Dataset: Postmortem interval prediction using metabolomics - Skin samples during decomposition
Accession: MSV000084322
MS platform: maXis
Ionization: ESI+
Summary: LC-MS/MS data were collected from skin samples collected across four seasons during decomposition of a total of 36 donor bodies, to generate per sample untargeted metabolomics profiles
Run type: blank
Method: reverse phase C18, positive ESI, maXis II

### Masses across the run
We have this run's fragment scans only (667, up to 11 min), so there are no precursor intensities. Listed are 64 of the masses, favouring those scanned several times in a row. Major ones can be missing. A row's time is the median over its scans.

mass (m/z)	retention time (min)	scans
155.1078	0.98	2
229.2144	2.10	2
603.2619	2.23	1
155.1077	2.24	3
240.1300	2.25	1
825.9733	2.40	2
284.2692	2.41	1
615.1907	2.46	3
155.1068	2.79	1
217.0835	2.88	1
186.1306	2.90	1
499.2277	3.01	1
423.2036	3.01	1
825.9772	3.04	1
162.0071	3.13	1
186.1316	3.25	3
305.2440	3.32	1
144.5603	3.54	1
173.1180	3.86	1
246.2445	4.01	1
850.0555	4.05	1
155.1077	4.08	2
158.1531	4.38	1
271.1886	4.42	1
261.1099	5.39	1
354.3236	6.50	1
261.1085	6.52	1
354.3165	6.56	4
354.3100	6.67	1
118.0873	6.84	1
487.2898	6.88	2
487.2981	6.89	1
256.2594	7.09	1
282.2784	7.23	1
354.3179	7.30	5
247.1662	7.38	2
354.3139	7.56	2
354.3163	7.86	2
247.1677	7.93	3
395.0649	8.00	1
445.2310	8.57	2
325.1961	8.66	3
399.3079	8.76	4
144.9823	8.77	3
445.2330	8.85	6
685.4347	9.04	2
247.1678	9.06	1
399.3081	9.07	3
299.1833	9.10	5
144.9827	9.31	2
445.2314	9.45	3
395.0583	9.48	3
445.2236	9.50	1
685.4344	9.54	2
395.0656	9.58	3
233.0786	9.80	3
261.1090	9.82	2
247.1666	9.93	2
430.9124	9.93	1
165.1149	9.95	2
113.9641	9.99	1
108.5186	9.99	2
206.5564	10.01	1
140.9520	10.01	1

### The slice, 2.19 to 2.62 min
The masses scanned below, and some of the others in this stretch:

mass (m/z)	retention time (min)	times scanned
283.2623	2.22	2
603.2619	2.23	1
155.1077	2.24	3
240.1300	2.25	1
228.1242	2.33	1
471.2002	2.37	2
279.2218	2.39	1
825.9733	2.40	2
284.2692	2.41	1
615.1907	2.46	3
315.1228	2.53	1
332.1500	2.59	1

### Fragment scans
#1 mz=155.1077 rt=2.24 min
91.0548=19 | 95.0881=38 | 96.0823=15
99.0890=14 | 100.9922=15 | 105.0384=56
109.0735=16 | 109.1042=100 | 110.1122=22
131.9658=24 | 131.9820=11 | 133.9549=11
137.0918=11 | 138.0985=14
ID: Best ion formula, uncertain: C9H15O2+. A better scan would help confirm this. Some main peaks are unassigned, so the spectrum may be mixed.

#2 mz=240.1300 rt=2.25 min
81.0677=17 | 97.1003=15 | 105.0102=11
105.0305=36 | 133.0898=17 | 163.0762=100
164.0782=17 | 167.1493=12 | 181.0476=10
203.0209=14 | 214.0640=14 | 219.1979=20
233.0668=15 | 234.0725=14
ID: Best ion formula, uncertain: C13H19O4+. What was isolated is the M+1 isotope of that ion.

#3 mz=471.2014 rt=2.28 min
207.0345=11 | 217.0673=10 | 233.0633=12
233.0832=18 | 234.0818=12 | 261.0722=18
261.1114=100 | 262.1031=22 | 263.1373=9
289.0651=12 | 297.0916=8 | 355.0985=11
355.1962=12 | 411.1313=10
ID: Ion C24H32NaO8+, likely [M+Na]+ of C24H32O8; structure open. A better scan would help confirm this. Estimated probability 0.72.
Peaks: 233.0832 = C13H13O4+; 261.0722 = C12H14NaO5+; 297.0916 = C12H18NaO7+

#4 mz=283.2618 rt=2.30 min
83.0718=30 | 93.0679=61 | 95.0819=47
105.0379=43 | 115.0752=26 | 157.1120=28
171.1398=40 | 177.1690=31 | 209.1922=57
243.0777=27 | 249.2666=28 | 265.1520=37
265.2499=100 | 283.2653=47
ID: Best ion formula, uncertain: C18H35O2+. Some main peaks are unassigned, so the spectrum may be mixed.

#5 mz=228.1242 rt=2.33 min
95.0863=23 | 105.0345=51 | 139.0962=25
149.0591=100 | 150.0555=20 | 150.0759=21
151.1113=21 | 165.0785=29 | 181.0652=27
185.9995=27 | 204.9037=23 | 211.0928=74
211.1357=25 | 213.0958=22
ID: Best ion formula, uncertain: C11H18NO4+. A better scan would help confirm this.

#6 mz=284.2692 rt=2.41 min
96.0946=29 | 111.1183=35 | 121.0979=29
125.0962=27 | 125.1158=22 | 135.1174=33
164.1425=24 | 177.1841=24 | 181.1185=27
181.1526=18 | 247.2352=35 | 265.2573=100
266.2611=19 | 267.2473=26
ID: By mass alone: 111.1183 C8H15+. No confident formula. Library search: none.

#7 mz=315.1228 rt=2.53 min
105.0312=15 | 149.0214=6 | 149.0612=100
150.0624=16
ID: Tentatively Diethylene glycol dibenzoate, O=C(OCCOCCOC(=O)c1ccccc1)c1ccccc1 (C18H18O5, [M+H]+). A better scan would help confirm this. Estimated probability 0.61.
Peaks: 149.0612 = C9H9O2+
Structure candidates for C18H18O5 [M+H]+, most likely first: Diethylene glycol dibenzoate, O=C(OCCOCCOC(=O)c1ccccc1)c1ccccc1, p=0.61; something else, p=0.39

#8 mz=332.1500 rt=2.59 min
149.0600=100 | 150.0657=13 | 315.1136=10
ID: Ion C18H22NO5+, likely [M+NH4]+ of C18H18O5; structure open. Estimated probability 0.74.
Peaks: 149.0600 = C9H9O2+
Structure candidates for C18H18O5 [M+NH4]+, most likely first: Diethylene glycol dibenzoate, O=C(OCCOCCOC(=O)c1ccccc1)c1ccccc1, p=0.39; something else, p=0.61

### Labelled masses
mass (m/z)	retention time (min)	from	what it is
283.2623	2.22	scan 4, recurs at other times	tentatively C18H35O2+ (the spectrum may be mixed) (perhaps background, or a peak's tail)
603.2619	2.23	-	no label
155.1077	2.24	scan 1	tentatively C9H15O2+ (the spectrum may be mixed)
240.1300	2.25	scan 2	perhaps an isotope peak of C13H19O4+
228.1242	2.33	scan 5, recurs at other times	tentatively C11H18NO4+ (perhaps background, or a peak's tail)
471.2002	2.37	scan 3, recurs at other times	probably C24H32O8 [M+Na]+ (perhaps background, or a peak's tail)
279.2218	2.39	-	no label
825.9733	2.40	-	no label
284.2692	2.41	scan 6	no label
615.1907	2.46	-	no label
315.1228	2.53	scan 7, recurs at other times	tentatively Diethylene glycol dibenzoate, C18H18O5 [M+H]+, usually a lab contaminant (perhaps background, or a peak's tail)
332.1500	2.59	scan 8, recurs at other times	probably C18H18O5 [M+NH4]+ (perhaps background, or a peak's tail)